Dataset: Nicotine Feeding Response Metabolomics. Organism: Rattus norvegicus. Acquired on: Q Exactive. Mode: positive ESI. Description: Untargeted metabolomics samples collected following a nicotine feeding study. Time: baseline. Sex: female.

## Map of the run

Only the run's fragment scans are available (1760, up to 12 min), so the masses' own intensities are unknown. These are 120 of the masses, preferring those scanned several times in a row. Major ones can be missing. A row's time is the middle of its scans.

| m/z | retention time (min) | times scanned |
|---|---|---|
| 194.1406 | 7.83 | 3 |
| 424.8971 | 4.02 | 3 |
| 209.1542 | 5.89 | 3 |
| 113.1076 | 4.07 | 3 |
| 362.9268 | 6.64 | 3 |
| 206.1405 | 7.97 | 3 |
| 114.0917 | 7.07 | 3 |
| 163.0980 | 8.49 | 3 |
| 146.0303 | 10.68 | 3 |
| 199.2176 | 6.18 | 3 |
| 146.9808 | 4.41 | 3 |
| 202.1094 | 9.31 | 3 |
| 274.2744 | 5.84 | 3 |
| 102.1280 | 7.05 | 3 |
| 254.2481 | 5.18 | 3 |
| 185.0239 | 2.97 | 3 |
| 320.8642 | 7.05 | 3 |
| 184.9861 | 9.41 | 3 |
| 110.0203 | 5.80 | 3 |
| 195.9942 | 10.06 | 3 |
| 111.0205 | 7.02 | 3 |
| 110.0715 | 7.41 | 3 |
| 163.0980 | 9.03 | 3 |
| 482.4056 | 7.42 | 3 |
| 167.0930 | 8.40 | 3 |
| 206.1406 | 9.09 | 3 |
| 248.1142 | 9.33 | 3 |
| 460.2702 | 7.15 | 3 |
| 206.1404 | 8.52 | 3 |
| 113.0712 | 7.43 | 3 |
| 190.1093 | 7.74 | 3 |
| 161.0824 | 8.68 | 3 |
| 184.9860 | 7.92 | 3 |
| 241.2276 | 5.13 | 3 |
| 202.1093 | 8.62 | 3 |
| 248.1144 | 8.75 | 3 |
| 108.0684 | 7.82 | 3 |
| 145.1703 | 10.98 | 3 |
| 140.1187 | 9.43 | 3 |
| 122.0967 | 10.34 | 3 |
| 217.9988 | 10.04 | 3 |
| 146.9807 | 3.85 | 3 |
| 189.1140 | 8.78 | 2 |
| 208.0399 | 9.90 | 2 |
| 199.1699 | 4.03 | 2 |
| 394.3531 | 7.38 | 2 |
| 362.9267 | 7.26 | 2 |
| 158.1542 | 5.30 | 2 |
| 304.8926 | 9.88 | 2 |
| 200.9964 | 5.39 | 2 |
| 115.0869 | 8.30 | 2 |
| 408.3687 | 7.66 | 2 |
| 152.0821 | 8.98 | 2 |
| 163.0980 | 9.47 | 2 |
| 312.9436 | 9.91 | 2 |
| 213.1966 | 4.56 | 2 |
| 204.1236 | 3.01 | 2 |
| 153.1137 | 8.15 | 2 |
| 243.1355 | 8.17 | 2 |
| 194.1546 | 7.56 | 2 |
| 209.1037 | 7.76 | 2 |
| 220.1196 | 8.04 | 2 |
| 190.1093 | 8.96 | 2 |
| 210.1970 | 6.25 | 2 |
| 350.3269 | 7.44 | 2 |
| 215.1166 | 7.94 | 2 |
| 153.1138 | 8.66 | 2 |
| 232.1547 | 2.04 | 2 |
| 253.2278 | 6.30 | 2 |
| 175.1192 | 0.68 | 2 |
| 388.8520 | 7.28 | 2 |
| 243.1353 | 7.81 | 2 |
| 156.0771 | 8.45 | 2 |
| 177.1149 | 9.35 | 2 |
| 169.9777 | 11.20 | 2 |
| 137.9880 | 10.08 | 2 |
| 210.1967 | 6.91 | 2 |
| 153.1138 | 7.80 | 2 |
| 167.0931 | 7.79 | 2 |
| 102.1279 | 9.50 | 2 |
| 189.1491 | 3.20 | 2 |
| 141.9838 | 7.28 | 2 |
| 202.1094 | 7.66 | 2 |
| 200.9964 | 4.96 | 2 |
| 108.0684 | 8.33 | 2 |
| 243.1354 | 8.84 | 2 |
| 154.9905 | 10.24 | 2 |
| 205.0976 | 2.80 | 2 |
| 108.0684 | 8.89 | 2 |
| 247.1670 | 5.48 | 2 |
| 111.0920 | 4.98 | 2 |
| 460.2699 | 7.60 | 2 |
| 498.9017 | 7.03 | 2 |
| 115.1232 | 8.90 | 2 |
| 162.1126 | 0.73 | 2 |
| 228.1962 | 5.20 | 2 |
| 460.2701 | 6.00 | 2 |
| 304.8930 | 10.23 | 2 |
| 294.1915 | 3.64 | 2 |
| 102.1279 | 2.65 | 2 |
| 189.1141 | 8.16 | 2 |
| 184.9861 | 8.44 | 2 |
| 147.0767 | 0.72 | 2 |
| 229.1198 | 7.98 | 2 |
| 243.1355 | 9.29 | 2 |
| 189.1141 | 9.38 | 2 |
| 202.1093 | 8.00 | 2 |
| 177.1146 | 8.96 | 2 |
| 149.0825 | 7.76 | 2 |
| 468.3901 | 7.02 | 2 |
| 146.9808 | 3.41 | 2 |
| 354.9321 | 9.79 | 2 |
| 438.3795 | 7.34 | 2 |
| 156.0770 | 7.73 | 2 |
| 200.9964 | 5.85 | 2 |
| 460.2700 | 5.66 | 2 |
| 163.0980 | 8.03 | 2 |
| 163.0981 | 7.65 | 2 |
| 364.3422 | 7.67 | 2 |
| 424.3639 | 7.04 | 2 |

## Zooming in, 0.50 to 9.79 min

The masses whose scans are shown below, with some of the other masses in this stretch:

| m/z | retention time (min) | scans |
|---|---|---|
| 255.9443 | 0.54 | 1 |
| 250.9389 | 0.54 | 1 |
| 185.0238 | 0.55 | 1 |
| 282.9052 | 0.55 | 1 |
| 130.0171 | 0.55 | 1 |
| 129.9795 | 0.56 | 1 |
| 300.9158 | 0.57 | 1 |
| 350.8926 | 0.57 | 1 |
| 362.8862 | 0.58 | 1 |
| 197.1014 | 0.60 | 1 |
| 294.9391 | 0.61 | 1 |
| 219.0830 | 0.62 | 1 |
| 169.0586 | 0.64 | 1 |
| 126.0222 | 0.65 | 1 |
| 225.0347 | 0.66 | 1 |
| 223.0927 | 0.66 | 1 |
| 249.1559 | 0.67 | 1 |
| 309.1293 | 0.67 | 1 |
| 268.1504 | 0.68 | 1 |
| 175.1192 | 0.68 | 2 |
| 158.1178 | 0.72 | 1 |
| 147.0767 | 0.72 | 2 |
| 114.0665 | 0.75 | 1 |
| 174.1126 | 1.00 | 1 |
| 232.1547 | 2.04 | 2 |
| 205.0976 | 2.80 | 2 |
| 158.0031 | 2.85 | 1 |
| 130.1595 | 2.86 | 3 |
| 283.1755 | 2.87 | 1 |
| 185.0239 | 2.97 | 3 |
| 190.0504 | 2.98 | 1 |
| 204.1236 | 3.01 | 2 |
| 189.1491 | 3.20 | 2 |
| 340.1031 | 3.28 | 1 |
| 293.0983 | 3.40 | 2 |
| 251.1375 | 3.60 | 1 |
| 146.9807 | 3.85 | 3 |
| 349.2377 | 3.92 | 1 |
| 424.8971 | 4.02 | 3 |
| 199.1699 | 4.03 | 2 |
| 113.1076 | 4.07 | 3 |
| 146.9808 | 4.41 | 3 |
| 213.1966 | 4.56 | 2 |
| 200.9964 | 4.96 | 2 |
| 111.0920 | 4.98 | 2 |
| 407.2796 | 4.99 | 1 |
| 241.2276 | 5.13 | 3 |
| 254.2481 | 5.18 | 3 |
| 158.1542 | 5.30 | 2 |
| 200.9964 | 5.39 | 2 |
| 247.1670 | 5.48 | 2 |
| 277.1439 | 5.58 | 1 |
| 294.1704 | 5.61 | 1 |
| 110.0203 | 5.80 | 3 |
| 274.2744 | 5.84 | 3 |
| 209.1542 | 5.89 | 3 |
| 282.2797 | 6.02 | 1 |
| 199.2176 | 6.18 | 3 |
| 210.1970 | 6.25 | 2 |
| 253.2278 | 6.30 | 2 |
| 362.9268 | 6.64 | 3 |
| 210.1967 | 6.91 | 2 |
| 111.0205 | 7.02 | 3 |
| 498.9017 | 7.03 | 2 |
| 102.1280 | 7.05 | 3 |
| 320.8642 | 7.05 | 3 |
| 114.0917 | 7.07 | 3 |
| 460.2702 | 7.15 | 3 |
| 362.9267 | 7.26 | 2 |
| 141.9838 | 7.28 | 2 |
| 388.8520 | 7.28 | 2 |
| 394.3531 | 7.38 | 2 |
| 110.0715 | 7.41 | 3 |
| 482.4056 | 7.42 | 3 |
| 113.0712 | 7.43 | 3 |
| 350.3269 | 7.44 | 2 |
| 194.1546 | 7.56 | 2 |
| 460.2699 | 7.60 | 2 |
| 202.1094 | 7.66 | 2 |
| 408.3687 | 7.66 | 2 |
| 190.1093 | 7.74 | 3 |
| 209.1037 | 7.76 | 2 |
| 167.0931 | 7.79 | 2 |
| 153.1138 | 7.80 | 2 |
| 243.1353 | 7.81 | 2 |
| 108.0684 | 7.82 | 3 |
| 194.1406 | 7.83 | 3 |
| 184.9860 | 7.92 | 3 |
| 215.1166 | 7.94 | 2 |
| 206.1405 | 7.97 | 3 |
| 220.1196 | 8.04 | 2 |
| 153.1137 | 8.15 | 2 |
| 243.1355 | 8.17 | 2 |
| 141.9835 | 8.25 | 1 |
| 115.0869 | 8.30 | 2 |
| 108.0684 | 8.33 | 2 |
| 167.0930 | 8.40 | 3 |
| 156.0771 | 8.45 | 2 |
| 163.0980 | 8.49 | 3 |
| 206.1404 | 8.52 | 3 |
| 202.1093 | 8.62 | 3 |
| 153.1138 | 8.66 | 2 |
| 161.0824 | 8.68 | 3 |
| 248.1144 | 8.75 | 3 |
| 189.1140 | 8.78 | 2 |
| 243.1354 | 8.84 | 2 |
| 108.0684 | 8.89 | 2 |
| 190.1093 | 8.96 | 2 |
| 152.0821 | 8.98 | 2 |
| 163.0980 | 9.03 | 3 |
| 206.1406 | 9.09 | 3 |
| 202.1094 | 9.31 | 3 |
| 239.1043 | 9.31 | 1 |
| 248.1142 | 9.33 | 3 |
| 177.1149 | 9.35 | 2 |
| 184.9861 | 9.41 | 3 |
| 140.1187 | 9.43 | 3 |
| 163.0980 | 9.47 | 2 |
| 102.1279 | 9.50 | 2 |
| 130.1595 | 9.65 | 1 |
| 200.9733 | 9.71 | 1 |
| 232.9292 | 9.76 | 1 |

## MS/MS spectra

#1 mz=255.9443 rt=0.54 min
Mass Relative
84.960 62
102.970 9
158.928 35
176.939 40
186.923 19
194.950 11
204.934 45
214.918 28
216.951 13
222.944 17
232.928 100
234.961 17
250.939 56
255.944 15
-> Reads as inorganic or metal-containing ion.

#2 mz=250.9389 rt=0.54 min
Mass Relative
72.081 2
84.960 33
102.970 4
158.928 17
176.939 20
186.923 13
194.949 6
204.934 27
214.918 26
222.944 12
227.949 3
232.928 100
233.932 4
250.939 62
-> Reads as inorganic or metal-containing ion.

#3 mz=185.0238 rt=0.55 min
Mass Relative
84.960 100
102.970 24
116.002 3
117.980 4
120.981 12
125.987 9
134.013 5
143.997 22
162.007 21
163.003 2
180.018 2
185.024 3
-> Reads as calcium adduct ion (CaC5H9N2O3+).

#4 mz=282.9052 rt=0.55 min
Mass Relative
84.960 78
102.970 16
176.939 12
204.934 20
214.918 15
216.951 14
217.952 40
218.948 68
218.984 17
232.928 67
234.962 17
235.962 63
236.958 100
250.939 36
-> Reads as inorganic or metal-containing ion.

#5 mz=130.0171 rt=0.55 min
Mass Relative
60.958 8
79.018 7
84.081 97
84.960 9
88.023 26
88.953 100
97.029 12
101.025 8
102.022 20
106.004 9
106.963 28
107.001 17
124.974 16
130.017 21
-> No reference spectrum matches. No confident formula. Mass differences fit CO to 102.022.

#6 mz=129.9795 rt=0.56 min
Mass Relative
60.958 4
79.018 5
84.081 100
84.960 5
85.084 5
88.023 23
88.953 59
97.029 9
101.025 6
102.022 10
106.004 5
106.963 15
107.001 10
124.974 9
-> Reads as nickel adduct ion (NiC3H6NO+).

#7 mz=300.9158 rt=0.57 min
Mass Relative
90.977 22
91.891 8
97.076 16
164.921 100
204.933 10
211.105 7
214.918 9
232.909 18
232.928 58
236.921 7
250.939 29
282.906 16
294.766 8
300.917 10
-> Reads as inorganic or metal-containing ion.

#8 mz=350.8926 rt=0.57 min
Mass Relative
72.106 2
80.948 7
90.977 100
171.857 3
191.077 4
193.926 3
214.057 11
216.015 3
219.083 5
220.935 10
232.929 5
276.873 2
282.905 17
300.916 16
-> Reads as inorganic or metal-containing ion.

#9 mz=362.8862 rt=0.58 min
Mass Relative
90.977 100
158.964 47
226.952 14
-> Reads as inorganic or metal-containing ion. A better scan would help confirm this.

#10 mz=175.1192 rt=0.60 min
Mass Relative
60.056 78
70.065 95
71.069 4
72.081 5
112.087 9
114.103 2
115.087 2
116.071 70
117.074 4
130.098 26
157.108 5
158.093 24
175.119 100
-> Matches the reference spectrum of Arginine. Formula C6H14N4O2, ion [M+H]+, structure N=C(N)NCCCC(N)C(=O)O. (Organic acids and derivatives / Carboxylic acids and derivatives).
Fragment ions: 70.065: C4H8N+; 72.081: C4H10N+; 112.087: C5H10N3+ loss of CH5NO2; 114.103: C5H12N3+ loss of CH3NO2; 115.087: C5H11N2O+ loss of CH4N2O; 116.071: C5H10NO2+ loss of CH5N3; 130.098: C5H12N3O+ loss of CH3NO; 157.108: C6H13N4O+ loss of H2O; 158.093: C6H12N3O2+ loss of NH3; 175.119: precursor

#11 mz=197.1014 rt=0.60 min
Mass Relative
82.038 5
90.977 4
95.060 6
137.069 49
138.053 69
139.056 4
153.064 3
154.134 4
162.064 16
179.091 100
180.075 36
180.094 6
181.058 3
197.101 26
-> Comes out with scan 10, and together they fit one molecule, C6H14N4O2, as [M+H]+ there and [M+Na]+ here. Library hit: Arginine; C6H14N4O2; [M+Na]+; N=C(N)NCCCC(N)C(=O)O.
Fragment ions: 137.069: C5H10N2NaO+ loss of CH4N2O; 138.053: C5H9NNaO2+ loss of CH5N3; 179.091: C6H12N4NaO+ loss of H2O; 180.075: C6H11N3NaO2+ loss of NH3; 197.101: precursor

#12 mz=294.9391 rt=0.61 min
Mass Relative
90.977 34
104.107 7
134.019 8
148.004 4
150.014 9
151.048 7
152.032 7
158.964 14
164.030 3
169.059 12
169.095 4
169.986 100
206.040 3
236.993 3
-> Reads as salt cluster ion. A better scan would help confirm this.

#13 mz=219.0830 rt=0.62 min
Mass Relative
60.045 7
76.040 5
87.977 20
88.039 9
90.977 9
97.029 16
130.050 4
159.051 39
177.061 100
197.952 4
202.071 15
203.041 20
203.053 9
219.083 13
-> Comes out with scan 10, and the two masses fit one molecule, C6H14N4O2, as [M+H]+ there and [M+2Na-H]+ here. From this scan alone: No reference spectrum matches. No confident formula.

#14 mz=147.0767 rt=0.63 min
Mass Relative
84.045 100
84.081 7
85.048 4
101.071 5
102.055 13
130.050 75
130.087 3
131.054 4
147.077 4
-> Putatively Glutamine (C5H10N2O3, [M+H]+): C(=O)(O)C(N)CCC(=N)O.
Fragment ions: 84.045: C4H6NO+ loss of CH5NO2; 101.071: C4H9N2O+ loss of CH2O2; 102.055: C4H8NO2+ loss of CH3NO; 130.050: C5H8NO3+ loss of NH3; 147.077: precursor

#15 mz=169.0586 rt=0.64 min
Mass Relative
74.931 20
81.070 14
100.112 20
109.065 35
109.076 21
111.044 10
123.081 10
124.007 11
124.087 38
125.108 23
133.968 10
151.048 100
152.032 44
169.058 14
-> Comes out with scan 14, and the two masses fit one molecule, C5H10N2O3, as [M+H]+ there and [M+Na]+ here. That would make the ion C5H10N2NaO3+.

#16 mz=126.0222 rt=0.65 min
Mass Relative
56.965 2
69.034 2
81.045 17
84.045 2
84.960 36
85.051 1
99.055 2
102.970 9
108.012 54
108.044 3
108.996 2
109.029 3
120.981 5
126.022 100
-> Likely Taurine, NCCS(=O)(=O)O (C2H7NO3S, [M+H]+).

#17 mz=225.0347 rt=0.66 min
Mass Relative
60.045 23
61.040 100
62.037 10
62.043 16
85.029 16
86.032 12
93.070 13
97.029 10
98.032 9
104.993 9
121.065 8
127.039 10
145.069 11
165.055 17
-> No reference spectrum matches. No confident formula. Mass differences fit HPO3 to 145.069. Small ions: 121.065 C8H9O+, 97.029 C5H5O2+, 93.070 C7H9+, 85.029 C4H5O2+, 60.045 C2H6NO+.

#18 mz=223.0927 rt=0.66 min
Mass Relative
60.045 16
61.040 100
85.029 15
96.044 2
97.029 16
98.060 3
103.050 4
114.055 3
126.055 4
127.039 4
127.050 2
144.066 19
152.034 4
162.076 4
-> C7H15N2O6+; most likely C7H14N2O6 as [M+H]+. No structure assigned. Likely class: Organooxygen compounds.
Fragment ions: 60.045: C2H6NO+; 85.029: C4H5O2+; 97.029: C5H5O2+; 144.066: C6H10NO3+ loss of CH5NO3
Structure candidates for C7H14N2O6 [M+H]+, most likely first: NC(=O)NC1OC(CO)C(O)C(O)C1O 0.50; NC(=O)NC1OC(C(O)CO)C(O)C1O (in silico) 0.04; other 0.46

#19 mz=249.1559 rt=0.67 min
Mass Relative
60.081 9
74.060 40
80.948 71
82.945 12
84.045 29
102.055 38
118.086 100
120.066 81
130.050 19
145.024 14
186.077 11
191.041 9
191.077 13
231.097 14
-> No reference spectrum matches. No confident formula. Small ions: 130.050 C5H8NO3+, 120.066 C4H10NO3+, 118.086 C5H12NO2+, 102.055 C4H8NO2+, 84.045 C4H6NO+, 74.060 C3H8NO+, 60.081 C3H10N+. Possible markers: 84.045 (glutamate or glutamine fragment).

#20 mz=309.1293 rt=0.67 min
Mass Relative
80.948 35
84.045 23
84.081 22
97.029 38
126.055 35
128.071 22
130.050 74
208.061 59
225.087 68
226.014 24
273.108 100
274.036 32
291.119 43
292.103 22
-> C11H21N2O8+; most likely C11H20N2O8 as [M+H]+. No structure assigned. Likely class: Carboxylic acids and derivatives.
Fragment ions: 84.045: C4H6NO+; 84.081: C5H10N+; 97.029: C5H5O2+; 126.055: C6H8NO2+; 128.071: C6H10NO2+; 130.050: C5H8NO3+; 208.061: C10H10NO4+; 225.087: C10H13N2O4+; 273.108: C11H17N2O6+ loss of 2 H2O; 291.119: C11H19N2O7+ loss of H2O; 292.103: C11H18NO8+ loss of NH3
Structure candidates for C11H20N2O8 [M+H]+, most likely first: NC(=O)CCC(NCC(=O)C(O)C(O)C(O)CO)C(=O)O 0.18; other 0.82

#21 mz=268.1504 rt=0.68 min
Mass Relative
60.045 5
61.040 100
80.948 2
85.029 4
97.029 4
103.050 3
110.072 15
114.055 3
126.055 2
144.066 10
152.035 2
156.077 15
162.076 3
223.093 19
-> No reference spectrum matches. Candidate ion formulas, none certain: C9H22N3O6+, score 0.42. Mass differences fit C2H7N to 223.093. Small ions: 144.066 C6H10NO3+.

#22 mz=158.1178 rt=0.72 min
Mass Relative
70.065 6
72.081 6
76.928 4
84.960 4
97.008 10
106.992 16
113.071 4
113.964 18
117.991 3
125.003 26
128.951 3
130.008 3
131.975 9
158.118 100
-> Tentative composition C8H16NO2+. A better scan would help confirm this.

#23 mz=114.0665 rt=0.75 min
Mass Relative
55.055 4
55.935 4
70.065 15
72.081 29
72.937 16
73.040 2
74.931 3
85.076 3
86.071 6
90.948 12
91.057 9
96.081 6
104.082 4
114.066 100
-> Tentative composition C4H8N3O+.

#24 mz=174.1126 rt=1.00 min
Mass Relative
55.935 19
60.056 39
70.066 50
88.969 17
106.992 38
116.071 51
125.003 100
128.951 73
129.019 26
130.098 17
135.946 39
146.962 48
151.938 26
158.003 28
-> C8H16NO3+; most likely C8H15NO3 as [M+H]+. No structure assigned. Some main peaks are unassigned, so the spectrum may be mixed.

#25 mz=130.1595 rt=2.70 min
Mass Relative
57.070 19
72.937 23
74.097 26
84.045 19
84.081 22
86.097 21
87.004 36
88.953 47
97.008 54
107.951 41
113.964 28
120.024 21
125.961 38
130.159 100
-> Tentative composition C8H20N+. A better scan would help confirm this.

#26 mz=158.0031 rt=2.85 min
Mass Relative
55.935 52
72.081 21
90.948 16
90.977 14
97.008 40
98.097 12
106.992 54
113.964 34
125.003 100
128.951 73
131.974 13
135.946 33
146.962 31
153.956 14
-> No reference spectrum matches. No confident formula.

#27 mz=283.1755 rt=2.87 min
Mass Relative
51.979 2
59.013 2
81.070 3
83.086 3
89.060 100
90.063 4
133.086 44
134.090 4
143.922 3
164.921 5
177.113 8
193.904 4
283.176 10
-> Likely Hexaethylene glycol, OCCOCCOCCOCCOCCOCCO (C12H26O7, [M+H]+). Likely class: Organooxygen compounds.
Fragment ions: 89.060: C4H9O2+; 133.086: C6H13O3+; 177.113: C8H17O4+; 283.176: precursor
Structure candidates for C12H26O7 [M+H]+, most likely first: Hexaethylene glycol, OCCOCCOCCOCCOCCOCCO 0.81; other 0.19

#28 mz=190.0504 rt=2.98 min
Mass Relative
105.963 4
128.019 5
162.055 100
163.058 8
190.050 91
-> [M+H]+ of C10H7NO3; best candidate, uncertain: Kynurenic acid, O=C(O)c1cc(=O)c2ccccc2[nH]1.
Fragment ions: 162.055: C9H8NO2+ loss of CO; 190.050: precursor
Structure candidates for C10H7NO3 [M+H]+, most likely first: Kynurenic acid, O=C(O)c1cc(=O)c2ccccc2[nH]1 0.55; 8-hydroxy-2-quinolinecarboxylic acid, O=C(O)c1ccc2cccc(O)c2n1 0.05; other 0.40

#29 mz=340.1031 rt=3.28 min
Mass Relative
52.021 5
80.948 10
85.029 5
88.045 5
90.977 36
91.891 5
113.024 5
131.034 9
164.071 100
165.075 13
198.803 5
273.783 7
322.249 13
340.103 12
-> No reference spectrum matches. No confident formula. Mass differences fit C6H8O6 to 164.071. Small ions: 131.034 C5H7O4+, 85.029 C4H5O2+.

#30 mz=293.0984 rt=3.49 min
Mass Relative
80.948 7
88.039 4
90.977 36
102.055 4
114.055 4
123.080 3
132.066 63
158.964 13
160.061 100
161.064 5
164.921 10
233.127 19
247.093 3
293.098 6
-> Likely EDTA, O=C(O)CN(CCN(CC(=O)O)CC(=O)O)CC(=O)O (C10H16N2O8, [M+H]+). Likely class: Carboxylic acids and derivatives. A better scan would help confirm this.
Fragment ions: 114.055: C5H8NO2+; 132.066: C5H10NO3+; 160.061: C6H10NO4+; 293.098: precursor
Structure candidates for C10H16N2O8 [M+H]+, most likely first: EDTA, O=C(O)CN(CCN(CC(=O)O)CC(=O)O)CC(=O)O 0.88; other 0.12

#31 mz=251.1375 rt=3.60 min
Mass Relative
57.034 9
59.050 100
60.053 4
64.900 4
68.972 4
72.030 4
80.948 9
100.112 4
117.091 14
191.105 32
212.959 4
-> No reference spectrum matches. No confident formula. Small ions: 117.091 C6H13O2+, 59.050 C3H7O+, 57.034 C3H5O+.

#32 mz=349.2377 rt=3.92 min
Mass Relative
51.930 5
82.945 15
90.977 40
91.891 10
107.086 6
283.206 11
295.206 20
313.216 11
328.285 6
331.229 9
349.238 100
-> C21H33O4+; most likely C21H32O4 as [M+H]+. No structure assigned.

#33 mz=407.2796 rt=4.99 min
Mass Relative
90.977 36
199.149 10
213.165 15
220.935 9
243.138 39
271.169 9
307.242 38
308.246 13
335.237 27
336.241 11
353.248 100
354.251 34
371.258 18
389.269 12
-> [M+H]+ of C24H38O5; best candidate, uncertain: 3-alpha-7-beta-12-keto, CC(CCC(=O)O)C1CCC2C3C(O)CC4CC(O)CCC4(C)C3CC(=O)C12C. Likely class: Steroids and steroid derivatives.
Fragment ions: 199.149: C15H19+; 213.165: C16H21+; 307.242: C23H31+; 335.237: C24H31O+; 353.248: C24H33O2+ loss of 3 H2O; 371.258: C24H35O3+ loss of 2 H2O; 389.269: C24H37O4+ loss of H2O
Structure candidates for C24H38O5 [M+H]+, most likely first: 3-alpha-7-beta-12-keto, CC(CCC(=O)O)C1CCC2C3C(O)CC4CC(O)CCC4(C)C3CC(=O)C12C 0.63; CC(CCC(=O)O)C1CC(=O)C2C3CCC4CC(O)CCC4(C)C3CC(O)C12C 0.05; other 0.32

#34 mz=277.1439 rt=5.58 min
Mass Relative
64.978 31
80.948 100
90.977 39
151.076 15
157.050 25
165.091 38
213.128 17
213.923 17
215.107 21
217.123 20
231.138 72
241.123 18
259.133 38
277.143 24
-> C16H21O4+; most likely C16H20O4 as [M+H]+. No structure assigned.
Fragment ions: 151.076: C9H11O2+; 157.050: C7H9O4+; 165.091: C10H13O2+; 213.128: C15H17O+ loss of CH2O2 + H2O; 215.107: C14H15O2+ loss of C2H6O2; 217.123: C14H17O2+ loss of C2H4O2; 231.138: C15H19O2+ loss of CH2O2; 241.123: C16H17O2+ loss of 2 H2O; 259.133: C16H19O3+ loss of H2O; 277.143: precursor
Structure candidates, most likely first: CC(=CCC1=C(C)C(=O)C(C)=C(C)C1=O)CCC(=O)O as [M+H]+ 0.06; CC1=C(C)C(=O)C(CCC2(C)CCC(=O)O2)=C(C)C1=O as [M+H]+ 0.06; Tocopheronic acid, CC1=C(C)C(=O)C(CCC(C)(O)CCC(=O)O)=C(C)C1=O as [M+H-H2O]+ 0.03; other 0.85

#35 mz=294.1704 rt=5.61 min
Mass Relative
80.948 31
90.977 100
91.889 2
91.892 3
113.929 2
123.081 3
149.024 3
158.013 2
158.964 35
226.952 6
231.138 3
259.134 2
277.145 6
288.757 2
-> Comes out with scan 34, and the two masses fit one molecule, C16H20O4, as [M+H]+ there and [M+NH4]+ here. The ion is then C16H24NO4+.

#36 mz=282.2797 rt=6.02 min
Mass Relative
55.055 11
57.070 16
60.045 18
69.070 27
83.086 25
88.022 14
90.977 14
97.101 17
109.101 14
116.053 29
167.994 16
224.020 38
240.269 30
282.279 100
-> Composition C18H36NO+; not identified further.
Fragment ions: 55.055: C4H7+; 57.070: C4H9+; 60.045: C2H6NO+; 69.070: C5H9+; 83.086: C6H11+; 97.101: C7H13+; 109.101: C8H13+; 240.269: C16H34N+ loss of C2H2O; 282.279: precursor
Structure candidates, most likely first: N-[(E)-hexadec-2-enyl]acetamide, CCCCCCCCCCCCCC=CCNC(C)=O as [M+H]+ 0.39; N-[(2S,3R)-3-hydroxyhexadecan-2-yl]acetamide, CCCCCCCCCCCCCC(O)C(C)NC(C)=O as [M+H-H2O]+ 0.07; other 0.54

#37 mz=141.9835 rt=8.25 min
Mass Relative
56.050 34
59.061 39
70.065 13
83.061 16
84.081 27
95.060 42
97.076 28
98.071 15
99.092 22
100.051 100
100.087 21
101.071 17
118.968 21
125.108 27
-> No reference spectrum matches. No confident formula.

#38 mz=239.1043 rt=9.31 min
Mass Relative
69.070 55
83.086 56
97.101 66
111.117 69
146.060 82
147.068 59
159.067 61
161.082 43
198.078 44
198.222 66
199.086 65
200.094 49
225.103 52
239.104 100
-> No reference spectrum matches. No confident formula. Small ions: 161.082 C8H9N4+, 159.067 C8H7N4+, 111.117 C8H15+, 97.101 C7H13+, 83.086 C6H11+, 69.070 C5H9+.

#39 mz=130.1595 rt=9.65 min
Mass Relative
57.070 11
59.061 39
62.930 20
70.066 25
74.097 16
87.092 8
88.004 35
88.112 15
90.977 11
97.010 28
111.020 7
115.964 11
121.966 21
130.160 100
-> Composition C8H20N+; not identified further.

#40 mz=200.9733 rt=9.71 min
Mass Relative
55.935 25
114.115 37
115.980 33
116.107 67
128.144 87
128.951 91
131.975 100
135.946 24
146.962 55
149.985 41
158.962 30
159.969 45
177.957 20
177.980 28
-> Reads as iron adduct ion (FeC5H7NO4+).

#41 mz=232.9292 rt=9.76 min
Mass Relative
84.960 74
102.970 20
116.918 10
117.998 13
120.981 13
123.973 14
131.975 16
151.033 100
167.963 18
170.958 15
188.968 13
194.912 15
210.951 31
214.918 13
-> Reads as inorganic or metal-containing ion.

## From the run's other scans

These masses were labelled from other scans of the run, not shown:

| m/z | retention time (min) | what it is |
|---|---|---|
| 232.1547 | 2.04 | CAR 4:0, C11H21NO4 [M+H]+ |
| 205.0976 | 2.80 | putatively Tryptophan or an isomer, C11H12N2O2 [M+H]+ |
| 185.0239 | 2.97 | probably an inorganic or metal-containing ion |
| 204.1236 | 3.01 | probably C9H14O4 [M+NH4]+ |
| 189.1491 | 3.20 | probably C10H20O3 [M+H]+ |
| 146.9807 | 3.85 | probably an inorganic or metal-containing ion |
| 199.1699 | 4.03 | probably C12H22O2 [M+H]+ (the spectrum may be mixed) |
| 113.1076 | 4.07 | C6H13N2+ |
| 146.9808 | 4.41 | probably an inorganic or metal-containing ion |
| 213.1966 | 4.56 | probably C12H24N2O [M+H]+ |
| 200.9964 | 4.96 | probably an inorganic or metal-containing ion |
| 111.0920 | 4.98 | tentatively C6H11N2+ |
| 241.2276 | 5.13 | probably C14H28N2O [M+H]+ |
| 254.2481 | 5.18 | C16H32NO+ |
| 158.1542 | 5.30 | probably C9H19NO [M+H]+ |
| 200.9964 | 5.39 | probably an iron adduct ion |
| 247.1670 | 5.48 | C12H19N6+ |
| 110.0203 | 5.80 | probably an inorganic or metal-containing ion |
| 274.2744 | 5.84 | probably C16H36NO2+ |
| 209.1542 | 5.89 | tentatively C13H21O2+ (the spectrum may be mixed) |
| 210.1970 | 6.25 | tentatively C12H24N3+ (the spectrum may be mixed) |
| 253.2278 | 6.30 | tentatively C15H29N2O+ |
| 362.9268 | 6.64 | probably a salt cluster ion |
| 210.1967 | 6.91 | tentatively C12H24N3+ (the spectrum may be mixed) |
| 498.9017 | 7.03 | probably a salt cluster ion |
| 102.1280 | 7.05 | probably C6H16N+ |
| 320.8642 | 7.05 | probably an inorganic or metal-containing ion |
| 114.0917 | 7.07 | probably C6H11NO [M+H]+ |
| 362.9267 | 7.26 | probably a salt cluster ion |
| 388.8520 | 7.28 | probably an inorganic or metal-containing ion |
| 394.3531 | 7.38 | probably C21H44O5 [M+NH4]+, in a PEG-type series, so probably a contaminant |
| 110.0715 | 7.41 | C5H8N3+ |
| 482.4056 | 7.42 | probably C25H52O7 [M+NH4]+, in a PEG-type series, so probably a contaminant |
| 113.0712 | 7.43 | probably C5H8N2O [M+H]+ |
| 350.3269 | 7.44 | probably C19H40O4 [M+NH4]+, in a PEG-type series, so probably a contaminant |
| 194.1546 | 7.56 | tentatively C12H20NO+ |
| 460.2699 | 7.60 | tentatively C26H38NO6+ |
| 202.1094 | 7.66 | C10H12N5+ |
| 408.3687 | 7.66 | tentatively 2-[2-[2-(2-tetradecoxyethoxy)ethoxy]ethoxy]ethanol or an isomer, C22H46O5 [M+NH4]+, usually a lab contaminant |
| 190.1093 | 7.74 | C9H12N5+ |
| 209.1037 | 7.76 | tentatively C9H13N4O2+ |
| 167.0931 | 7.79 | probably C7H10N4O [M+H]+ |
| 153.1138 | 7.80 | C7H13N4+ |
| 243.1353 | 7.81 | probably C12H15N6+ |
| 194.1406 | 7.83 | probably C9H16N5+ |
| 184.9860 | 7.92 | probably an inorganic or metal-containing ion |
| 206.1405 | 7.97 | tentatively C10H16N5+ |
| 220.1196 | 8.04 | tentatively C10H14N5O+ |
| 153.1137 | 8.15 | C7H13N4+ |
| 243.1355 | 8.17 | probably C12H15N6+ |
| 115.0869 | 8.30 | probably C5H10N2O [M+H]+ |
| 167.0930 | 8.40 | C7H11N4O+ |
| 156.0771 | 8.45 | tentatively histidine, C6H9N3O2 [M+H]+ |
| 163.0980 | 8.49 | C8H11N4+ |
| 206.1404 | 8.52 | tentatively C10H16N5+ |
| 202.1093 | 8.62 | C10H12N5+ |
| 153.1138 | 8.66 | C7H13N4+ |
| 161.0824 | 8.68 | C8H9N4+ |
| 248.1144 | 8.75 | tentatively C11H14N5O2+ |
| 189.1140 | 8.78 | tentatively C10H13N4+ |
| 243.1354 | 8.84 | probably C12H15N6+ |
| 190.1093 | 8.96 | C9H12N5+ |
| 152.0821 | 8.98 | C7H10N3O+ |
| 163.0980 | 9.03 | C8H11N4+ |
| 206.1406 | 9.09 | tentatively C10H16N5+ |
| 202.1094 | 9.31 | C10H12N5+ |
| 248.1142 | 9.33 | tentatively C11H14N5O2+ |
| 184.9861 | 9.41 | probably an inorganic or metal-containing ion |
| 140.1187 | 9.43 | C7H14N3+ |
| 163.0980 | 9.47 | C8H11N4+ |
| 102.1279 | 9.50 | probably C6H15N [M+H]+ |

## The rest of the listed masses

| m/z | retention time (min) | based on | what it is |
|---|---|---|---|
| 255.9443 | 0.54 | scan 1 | probably an inorganic or metal-containing ion |
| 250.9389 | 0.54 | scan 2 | probably an inorganic or metal-containing ion |
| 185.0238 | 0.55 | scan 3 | probably a calcium adduct ion |
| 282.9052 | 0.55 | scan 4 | probably an inorganic or metal-containing ion |
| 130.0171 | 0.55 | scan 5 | unassigned |
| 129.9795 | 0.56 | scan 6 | probably a nickel adduct ion |
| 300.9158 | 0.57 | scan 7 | probably an inorganic or metal-containing ion |
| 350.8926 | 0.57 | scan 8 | probably an inorganic or metal-containing ion |
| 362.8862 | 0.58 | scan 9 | probably an inorganic or metal-containing ion |
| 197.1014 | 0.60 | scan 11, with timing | probably [M+Na]+ of the molecule that gives 175.1192 (putatively Arginine) |
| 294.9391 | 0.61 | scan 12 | probably a salt cluster ion |
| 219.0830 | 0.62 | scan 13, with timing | probably [M+2Na-H]+ of the molecule that gives 175.1192 (putatively Arginine) |
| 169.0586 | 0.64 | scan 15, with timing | probably [M+Na]+ of the molecule that gives 147.0767 (putatively Glutamine) |
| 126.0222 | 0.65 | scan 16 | likely Taurine, C2H7NO3S [M+H]+ |
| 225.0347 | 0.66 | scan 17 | unassigned |
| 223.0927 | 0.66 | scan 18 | probably C7H14N2O6 [M+H]+ |
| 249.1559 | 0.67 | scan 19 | unassigned |
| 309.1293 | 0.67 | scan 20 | probably C11H20N2O8 [M+H]+ |
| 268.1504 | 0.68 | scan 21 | unassigned |
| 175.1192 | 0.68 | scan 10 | putatively Arginine, C6H14N4O2 [M+H]+ |
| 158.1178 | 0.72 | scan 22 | tentatively C8H16NO2+ |
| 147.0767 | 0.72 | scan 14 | putatively Glutamine, C5H10N2O3 [M+H]+ |
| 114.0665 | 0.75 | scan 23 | tentatively C4H8N3O+ |
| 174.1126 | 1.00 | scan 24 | probably C8H15NO3 [M+H]+ (the spectrum may be mixed) |
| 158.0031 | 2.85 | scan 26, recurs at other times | unassigned (perhaps background, or a peak's tail) |
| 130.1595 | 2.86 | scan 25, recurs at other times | tentatively C8H20N+ (perhaps background, or a peak's tail) |
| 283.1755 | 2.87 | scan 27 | likely Hexaethylene glycol, C12H26O7 [M+H]+, usually a lab contaminant |
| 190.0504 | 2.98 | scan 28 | tentatively Kynurenic acid, C10H7NO3 [M+H]+ |
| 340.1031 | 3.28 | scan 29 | unassigned |
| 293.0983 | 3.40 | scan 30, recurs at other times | likely EDTA, C10H16N2O8 [M+H]+, usually a lab contaminant (perhaps background, or a peak's tail) |
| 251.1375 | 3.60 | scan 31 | unassigned |
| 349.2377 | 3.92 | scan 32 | probably C21H32O4 [M+H]+ |
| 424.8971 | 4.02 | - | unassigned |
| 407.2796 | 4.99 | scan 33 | tentatively 3-alpha-7-beta-12-keto, C24H38O5 [M+H]+ |
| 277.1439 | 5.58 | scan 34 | probably C16H20O4 [M+H]+ |
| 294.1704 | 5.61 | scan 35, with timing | probably [M+NH4]+ of the molecule that gives 277.1439 (C16H20O4) |
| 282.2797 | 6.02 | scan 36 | C18H36NO+ |
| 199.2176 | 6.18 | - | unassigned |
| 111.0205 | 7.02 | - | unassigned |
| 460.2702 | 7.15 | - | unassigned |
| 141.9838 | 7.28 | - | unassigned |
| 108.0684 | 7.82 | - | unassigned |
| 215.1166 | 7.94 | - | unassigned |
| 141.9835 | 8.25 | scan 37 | unassigned |
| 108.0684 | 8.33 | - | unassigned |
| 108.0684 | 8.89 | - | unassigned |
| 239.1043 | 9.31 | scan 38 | unassigned |
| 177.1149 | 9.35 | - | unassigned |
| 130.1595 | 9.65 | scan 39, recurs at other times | probably C8H20N+ (perhaps background, or a peak's tail) |
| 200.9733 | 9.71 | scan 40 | probably an iron adduct ion |
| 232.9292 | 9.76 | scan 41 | probably an inorganic or metal-containing ion |

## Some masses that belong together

- At 0.68 min, 3 masses probably come from one molecule, putatively Arginine (C6H14N4O2): 175.1192 [M+H]+, 197.1014 [M+Na]+ and 219.0830 [M+2Na-H]+.
- At 0.72 min, 2 masses probably come from one molecule, putatively Glutamine (C5H10N2O3): 147.0767 [M+H]+ and 169.0586 [M+Na]+.
- At 5.58 min, 2 masses probably come from one molecule, C16H20O4: 277.1439 [M+H]+ and 294.1704 [M+NH4]+.